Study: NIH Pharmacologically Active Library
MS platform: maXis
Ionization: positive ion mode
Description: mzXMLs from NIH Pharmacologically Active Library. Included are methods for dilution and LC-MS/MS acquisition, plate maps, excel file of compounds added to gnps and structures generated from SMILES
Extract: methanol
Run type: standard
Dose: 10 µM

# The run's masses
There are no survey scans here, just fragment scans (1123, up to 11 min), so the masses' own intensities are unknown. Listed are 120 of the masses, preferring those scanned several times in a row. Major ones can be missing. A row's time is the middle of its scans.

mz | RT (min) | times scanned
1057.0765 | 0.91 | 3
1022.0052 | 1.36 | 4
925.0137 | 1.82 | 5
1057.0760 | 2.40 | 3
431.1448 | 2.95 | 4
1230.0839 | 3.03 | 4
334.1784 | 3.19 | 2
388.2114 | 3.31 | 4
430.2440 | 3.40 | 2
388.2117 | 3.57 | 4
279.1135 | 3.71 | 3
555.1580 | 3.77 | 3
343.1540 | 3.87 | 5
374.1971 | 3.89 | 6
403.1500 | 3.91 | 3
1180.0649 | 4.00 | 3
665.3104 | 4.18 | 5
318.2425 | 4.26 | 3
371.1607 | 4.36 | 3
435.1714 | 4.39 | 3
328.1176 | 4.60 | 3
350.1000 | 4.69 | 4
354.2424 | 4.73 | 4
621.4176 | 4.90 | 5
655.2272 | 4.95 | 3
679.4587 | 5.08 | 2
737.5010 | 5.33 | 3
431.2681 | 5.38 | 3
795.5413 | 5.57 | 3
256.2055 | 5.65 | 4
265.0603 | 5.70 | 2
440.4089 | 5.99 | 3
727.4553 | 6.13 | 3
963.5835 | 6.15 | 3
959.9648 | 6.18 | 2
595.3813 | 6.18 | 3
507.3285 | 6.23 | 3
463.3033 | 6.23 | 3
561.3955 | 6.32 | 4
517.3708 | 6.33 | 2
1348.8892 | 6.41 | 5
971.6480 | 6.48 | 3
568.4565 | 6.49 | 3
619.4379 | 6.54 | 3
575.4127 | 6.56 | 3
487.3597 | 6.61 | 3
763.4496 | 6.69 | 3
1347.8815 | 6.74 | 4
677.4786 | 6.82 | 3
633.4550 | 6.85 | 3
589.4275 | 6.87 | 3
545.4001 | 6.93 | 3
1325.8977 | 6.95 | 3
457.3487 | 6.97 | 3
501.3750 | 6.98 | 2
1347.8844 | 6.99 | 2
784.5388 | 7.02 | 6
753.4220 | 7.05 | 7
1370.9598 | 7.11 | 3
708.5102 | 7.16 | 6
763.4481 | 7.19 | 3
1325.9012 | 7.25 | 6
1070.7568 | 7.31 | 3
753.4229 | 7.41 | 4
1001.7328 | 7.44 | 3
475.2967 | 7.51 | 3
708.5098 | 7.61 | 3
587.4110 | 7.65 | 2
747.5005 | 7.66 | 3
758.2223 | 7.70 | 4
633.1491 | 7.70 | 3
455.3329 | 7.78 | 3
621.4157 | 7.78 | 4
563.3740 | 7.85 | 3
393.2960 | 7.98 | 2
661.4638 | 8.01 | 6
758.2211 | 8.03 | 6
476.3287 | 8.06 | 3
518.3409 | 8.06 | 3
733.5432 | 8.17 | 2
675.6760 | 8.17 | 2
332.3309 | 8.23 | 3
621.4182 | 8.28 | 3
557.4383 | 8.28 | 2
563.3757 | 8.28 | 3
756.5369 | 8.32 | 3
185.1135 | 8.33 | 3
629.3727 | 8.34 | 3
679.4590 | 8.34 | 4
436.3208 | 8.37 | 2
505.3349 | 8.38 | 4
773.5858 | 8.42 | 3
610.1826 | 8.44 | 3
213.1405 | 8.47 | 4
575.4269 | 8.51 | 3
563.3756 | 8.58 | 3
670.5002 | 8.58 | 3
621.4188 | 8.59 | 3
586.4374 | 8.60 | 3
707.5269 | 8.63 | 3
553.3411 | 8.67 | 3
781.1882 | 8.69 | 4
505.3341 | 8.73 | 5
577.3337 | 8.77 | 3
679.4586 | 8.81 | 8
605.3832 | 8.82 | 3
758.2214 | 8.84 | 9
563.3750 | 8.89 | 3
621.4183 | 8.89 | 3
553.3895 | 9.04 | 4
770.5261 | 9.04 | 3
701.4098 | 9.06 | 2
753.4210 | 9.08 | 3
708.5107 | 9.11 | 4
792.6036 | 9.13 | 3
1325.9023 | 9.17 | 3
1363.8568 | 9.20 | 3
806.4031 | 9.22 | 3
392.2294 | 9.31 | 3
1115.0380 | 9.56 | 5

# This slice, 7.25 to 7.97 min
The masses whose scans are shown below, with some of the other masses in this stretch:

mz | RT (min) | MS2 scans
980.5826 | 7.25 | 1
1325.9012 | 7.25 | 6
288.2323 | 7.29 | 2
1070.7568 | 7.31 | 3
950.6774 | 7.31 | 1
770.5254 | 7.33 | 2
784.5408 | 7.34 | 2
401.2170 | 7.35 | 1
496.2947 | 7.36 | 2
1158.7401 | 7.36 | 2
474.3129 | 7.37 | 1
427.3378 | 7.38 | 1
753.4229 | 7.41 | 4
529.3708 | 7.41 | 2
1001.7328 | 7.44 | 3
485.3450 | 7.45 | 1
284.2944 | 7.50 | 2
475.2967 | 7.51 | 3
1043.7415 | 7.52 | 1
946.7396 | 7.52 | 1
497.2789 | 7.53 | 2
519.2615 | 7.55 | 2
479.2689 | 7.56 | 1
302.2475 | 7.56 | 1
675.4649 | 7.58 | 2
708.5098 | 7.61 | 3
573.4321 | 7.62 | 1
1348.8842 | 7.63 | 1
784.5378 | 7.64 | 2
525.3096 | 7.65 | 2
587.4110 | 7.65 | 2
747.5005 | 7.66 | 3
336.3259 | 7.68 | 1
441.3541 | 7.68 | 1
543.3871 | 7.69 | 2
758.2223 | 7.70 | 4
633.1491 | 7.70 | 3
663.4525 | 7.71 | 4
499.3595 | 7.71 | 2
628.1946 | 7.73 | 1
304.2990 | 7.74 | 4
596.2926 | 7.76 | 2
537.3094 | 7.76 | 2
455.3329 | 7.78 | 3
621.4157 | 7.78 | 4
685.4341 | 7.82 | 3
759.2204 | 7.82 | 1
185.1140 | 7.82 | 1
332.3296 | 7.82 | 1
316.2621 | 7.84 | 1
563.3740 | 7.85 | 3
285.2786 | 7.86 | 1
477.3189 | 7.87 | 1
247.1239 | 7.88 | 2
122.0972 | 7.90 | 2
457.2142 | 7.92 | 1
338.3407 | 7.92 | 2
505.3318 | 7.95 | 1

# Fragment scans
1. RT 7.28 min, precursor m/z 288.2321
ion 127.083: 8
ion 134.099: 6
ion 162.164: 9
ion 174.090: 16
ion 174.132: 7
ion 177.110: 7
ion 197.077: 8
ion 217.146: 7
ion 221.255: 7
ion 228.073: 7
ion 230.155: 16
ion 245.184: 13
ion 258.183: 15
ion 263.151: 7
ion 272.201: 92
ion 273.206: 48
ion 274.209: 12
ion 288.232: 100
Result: Tentative composition C19H30NO+. This scan alone may not settle the call.
Fragment ions:
  174.090 C11H12NO+
  230.155 C15H20NO+ loss of C4H10
  258.183 C17H24NO+ loss of C2H6
  272.201 C18H26NO+ loss of CH4
  288.232 C19H30NO+ (precursor)

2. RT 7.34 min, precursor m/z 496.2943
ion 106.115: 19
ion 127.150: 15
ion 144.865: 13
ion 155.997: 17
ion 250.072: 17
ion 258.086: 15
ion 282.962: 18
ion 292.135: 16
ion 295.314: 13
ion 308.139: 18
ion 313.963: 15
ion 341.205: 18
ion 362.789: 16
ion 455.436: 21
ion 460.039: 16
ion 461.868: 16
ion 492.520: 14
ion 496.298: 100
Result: Tentative composition C28H44NNaO3P+. Another ion of the same compound would help confirm this. Much of the strong signal is not assigned to this ion.

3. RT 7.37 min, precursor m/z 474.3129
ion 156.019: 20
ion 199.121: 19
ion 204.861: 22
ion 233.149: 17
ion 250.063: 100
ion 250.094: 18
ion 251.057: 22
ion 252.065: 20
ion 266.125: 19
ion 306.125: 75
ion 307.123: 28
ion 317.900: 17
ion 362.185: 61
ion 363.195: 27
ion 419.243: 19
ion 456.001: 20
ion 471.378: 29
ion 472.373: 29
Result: Tentative composition C28H45NO3P+. This scan alone may not settle the call. Much of the strong signal is not assigned to this ion.

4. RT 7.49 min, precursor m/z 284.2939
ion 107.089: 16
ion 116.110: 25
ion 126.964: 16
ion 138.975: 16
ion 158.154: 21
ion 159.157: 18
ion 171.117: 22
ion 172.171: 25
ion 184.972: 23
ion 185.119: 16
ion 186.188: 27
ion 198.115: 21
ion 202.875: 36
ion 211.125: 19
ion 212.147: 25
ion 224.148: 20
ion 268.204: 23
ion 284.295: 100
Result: Tentative composition C18H38NO+. Much of the strong signal is not assigned to this ion.

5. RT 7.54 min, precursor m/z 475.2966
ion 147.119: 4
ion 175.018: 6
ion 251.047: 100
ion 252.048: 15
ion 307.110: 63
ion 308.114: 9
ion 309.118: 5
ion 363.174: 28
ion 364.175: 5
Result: Tentatively bis(2,4-ditert-butylphenyl) hydrogen phosphate, CC(C)(C)c1ccc(OP(=O)(O)Oc2ccc(C(C)(C)C)cc2C(C)(C)C)c(C(C)(C)C)c1 (C28H43O4P, [M+H]+). Likely class: Organic phosphoric acids and derivatives.
Fragment ions:
  307.110 C16H20O4P+
  363.174 C20H28O4P+
Candidates for C28H43O4P [M+H]+, with the chance of each:
  0.67 bis(2,4-ditert-butylphenyl) hydrogen phosphate, CC(C)(C)c1ccc(OP(=O)(O)Oc2ccc(C(C)(C)C)cc2C(C)(C)C)c(C(C)(C)C)c1
  0.33 not listed

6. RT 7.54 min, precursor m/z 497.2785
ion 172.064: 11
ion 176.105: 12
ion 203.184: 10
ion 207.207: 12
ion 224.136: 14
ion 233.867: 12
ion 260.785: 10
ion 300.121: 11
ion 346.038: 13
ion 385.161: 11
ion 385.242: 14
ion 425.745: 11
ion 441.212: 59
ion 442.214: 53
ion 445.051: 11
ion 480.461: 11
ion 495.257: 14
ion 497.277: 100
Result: Appears at about the same time as scan 5, and together they fit one molecule, C28H43O4P, as [M+H]+ there and [M+Na]+ here. So this ion is probably C28H43NaO4P+.

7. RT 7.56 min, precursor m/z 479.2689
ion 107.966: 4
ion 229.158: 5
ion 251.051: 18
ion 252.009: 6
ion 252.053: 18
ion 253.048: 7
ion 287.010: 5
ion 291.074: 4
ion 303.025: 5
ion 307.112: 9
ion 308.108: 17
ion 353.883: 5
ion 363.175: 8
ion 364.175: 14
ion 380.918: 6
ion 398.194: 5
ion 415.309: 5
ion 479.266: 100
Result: Tentative composition C28H41NaO3P+. Another ion of the same compound would help confirm this.

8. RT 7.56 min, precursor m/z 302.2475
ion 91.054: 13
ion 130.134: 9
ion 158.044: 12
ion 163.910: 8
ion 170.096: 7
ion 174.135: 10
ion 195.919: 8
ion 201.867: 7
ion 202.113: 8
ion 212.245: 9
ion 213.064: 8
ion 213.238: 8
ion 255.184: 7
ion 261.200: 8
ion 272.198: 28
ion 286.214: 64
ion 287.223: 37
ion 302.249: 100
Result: Tentative composition C20H32NO+.

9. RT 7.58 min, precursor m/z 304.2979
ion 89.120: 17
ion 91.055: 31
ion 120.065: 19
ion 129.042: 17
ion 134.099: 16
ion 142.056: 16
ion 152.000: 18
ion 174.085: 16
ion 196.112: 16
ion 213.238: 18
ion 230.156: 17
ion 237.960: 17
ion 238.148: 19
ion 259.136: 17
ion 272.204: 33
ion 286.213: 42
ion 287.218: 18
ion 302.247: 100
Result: Tentative composition C21H38N+. This scan alone may not settle the call. Much of the strong signal is not assigned to this ion.

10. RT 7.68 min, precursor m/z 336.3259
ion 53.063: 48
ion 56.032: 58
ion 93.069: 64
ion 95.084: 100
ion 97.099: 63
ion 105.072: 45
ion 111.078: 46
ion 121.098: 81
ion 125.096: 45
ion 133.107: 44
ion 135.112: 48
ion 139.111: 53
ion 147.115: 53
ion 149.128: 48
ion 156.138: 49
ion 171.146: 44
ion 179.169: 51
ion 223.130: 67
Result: Tentative composition C22H42NO+. The call may need more than this one scan. Much of the strong signal is not assigned to this ion.

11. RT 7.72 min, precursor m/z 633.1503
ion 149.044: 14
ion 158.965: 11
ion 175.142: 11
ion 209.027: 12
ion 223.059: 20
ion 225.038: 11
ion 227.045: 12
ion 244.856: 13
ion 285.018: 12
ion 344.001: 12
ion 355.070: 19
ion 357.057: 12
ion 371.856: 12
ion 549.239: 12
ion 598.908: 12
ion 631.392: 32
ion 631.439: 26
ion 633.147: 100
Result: Tentative composition C27H30NaO16+. Another ion of the same compound would help confirm this.

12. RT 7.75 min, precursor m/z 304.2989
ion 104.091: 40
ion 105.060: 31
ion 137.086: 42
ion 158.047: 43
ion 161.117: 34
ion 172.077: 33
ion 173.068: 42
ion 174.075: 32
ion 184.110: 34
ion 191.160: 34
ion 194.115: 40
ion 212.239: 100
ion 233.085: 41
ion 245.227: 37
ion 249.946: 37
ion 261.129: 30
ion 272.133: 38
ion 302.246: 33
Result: Tentative composition C21H38N+. Much of the strong signal is not assigned to this ion.

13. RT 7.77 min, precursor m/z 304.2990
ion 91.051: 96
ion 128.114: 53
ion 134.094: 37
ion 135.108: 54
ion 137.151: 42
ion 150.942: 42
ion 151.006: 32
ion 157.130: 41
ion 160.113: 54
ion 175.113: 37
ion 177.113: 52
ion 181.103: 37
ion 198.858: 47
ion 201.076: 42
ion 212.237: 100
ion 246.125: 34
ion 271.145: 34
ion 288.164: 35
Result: [M]+ of C21H38N; probably Benzododecinium, CCCCCCCCCCCC[N+](C)(C)Cc1ccccc1 or a near isomer. Much of the strong signal is not assigned to this ion.

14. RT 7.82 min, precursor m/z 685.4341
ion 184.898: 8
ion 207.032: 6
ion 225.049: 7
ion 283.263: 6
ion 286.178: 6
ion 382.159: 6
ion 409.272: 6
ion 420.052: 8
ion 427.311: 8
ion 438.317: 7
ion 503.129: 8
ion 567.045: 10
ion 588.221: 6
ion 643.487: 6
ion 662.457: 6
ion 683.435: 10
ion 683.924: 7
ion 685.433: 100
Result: Tentative composition C42H63NaO4P+. Another ion of the same compound would help confirm this.

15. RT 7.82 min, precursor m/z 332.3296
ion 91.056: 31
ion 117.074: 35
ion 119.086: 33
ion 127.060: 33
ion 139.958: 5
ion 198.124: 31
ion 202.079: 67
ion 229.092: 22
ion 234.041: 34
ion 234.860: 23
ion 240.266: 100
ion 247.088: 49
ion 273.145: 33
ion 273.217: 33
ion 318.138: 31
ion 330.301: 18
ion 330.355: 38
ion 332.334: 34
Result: [M]+ of C23H42N; probably Benzyl-dimethyl-tetradecylammonium, CCCCCCCCCCCCCC[N+](C)(C)Cc1ccccc1 or a near isomer. Much of the strong signal is not assigned to this ion.

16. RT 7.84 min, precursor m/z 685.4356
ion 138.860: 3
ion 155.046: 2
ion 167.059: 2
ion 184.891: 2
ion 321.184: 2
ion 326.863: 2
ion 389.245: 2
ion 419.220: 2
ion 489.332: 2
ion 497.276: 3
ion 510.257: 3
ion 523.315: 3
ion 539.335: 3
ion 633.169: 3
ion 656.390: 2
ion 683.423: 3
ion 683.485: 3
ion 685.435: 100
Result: Ion formula C42H63NaO4P+; adduct and structure open. Another ion of the same compound would help confirm this.

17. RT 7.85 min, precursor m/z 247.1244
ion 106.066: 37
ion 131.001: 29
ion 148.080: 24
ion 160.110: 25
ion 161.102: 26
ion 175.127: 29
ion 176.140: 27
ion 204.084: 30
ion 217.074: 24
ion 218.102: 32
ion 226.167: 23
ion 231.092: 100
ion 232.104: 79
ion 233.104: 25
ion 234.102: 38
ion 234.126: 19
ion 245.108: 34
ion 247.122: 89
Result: C17H15N2+; most likely C17H14N2 as [M+H]+. No structure assigned. Much of the strong signal is not assigned to this ion.

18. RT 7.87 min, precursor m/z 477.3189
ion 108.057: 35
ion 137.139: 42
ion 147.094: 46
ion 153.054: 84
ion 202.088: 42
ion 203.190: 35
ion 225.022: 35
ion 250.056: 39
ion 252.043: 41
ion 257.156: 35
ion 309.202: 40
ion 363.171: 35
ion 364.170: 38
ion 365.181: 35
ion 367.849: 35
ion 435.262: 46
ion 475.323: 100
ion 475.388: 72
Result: Tentative composition C26H46NaO6+. This scan alone may not settle the call. Much of the strong signal is not assigned to this ion.

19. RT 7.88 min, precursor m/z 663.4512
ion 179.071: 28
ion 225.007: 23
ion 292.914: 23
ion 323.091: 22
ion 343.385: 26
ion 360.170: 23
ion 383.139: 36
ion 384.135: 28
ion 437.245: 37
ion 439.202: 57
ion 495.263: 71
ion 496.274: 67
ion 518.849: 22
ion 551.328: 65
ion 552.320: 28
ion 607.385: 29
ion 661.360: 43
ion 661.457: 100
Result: Ion formula C42H64O4P+; adduct and structure open. This scan alone may not settle the call. Much of the strong signal is not assigned to this ion.

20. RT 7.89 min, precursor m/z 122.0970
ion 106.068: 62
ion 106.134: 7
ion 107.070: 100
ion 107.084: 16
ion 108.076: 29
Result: Tentative composition C8H12N+. This scan alone may not settle the call. Much of the strong signal is not assigned to this ion.

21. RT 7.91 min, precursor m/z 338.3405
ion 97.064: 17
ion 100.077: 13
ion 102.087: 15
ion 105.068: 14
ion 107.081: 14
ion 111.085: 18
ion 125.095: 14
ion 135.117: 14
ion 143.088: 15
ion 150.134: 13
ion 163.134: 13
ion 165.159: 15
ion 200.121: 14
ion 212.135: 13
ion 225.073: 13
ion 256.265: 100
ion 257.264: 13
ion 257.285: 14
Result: Tentative composition C22H44NO+. Much of the strong signal is not assigned to this ion.

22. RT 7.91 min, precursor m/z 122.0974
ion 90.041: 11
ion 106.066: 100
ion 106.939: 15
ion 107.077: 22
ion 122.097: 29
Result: Tentatively N,N-Dimethylaniline, CN(C)c1ccccc1 (C8H11N, [M+H]+). This scan alone may not settle the call.
Fragment ions:
  106.066 C7H8N+ loss of CH4
  122.097 C8H12N+ (precursor)
Candidates for C8H11N [M+H]+, with the chance of each:
  0.63 N,N-Dimethylaniline, CN(C)c1ccccc1
  0.37 not listed

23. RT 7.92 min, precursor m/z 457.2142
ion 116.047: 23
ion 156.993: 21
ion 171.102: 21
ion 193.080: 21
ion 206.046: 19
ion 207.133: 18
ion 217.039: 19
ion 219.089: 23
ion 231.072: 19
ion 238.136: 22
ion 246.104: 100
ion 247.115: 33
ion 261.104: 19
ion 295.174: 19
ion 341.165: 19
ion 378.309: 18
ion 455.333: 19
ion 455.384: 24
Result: Tentative composition C29H25N6+. This scan alone may not settle the call.

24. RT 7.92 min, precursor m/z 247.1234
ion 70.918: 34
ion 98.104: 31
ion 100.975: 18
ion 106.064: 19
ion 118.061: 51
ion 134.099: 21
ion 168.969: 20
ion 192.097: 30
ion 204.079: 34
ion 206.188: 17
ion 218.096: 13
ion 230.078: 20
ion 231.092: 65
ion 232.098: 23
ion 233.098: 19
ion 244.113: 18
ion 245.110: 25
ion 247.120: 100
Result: C17H15N2+; most likely C17H14N2 as [M+H]+. No structure assigned. Much of the strong signal is not assigned to this ion.

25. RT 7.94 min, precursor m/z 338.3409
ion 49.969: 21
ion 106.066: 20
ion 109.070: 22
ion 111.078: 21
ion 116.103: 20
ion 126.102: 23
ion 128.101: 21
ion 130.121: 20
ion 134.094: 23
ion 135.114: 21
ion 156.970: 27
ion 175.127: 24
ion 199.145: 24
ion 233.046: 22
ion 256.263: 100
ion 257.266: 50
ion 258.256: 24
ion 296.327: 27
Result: Tentative composition C22H44NO+. This scan alone may not settle the call. Much of the strong signal is not assigned to this ion.

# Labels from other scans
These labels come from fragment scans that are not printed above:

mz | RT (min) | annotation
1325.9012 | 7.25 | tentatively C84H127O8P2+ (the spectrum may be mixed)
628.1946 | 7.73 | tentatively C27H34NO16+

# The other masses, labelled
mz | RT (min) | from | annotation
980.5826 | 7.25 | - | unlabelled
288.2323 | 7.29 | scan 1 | tentatively C19H30NO+
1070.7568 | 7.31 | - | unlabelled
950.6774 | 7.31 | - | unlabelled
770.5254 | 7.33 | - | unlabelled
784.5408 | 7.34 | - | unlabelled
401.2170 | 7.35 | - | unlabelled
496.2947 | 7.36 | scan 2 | tentatively C28H44NNaO3P+ (the spectrum may be mixed)
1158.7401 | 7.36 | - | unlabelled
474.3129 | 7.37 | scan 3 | tentatively C28H45NO3P+ (the spectrum may be mixed)
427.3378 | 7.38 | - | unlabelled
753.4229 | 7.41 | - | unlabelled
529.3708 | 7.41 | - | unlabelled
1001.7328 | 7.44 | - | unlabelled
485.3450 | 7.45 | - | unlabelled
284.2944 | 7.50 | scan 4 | tentatively C18H38NO+ (the spectrum may be mixed)
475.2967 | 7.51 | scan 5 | tentatively bis(2,4-ditert-butylphenyl) hydrogen phosphate, C28H43O4P [M+H]+, usually a lab contaminant
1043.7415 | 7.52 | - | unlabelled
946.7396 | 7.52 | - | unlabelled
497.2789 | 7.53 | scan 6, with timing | probably [M+Na]+ of the molecule that gives 475.2967 (C28H43O4P), usually a lab contaminant
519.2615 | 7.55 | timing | probably [M+2Na-H]+ of the molecule that gives 475.2967 (C28H43O4P), usually a lab contaminant
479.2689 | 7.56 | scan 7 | tentatively C28H41NaO3P+
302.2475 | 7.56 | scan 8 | tentatively C20H32NO+
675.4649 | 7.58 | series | probably an ethoxylated polymer, one of a series with steps of C2H4O
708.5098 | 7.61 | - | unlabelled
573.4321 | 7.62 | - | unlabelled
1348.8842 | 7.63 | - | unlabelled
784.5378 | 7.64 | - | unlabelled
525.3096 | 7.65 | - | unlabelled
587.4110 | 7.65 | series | probably an ethoxylated polymer, one of a series with steps of C2H4O
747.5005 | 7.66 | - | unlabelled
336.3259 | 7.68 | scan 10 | tentatively C22H42NO+ (the spectrum may be mixed)
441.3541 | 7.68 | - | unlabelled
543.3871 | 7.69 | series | probably an ethoxylated polymer, one of a series with steps of C2H4O
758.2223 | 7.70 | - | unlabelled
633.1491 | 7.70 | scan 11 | tentatively C27H30NaO16+
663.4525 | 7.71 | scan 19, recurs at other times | probably C42H64O4P+ (the spectrum may be mixed) (perhaps background, or a peak's tail)
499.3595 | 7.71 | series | probably an ethoxylated polymer, one of a series with steps of C2H4O
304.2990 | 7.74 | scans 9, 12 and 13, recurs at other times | likely Benzododecinium or an isomer, C21H38N [M]+ (the spectrum may be mixed), usually a lab contaminant (perhaps background, or a peak's tail)
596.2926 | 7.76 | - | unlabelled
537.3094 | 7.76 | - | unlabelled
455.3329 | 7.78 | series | probably an ethoxylated polymer, one of a series with steps of C2H4O
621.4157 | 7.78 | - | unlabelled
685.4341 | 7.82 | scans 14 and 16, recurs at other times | tentatively C42H63NaO4P+ (perhaps background, or a peak's tail)
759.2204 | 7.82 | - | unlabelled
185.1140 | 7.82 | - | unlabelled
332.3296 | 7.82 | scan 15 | likely Benzyl-dimethyl-tetradecylammonium or an isomer, C23H42N [M]+ (the spectrum may be mixed), usually a lab contaminant
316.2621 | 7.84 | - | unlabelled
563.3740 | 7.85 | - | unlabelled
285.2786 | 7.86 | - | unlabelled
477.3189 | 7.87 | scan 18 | tentatively C26H46NaO6+ (the spectrum may be mixed)
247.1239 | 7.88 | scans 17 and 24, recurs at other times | probably C17H14N2 [M+H]+ (the spectrum may be mixed) (perhaps background, or a peak's tail)
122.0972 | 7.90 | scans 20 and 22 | tentatively N,N-Dimethylaniline, C8H11N [M+H]+, usually a lab contaminant
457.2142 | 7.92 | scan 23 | tentatively C29H25N6+
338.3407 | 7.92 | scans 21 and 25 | tentatively C22H44NO+ (the spectrum may be mixed)
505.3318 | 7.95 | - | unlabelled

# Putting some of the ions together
- At 7.51 min, 3 masses probably come from one molecule, tentatively bis(2,4-ditert-butylphenyl) hydrogen phosphate (C28H43O4P), usually a lab contaminant: 475.2967 [M+H]+, 497.2789 [M+Na]+ and 519.2615 [M+2Na-H]+.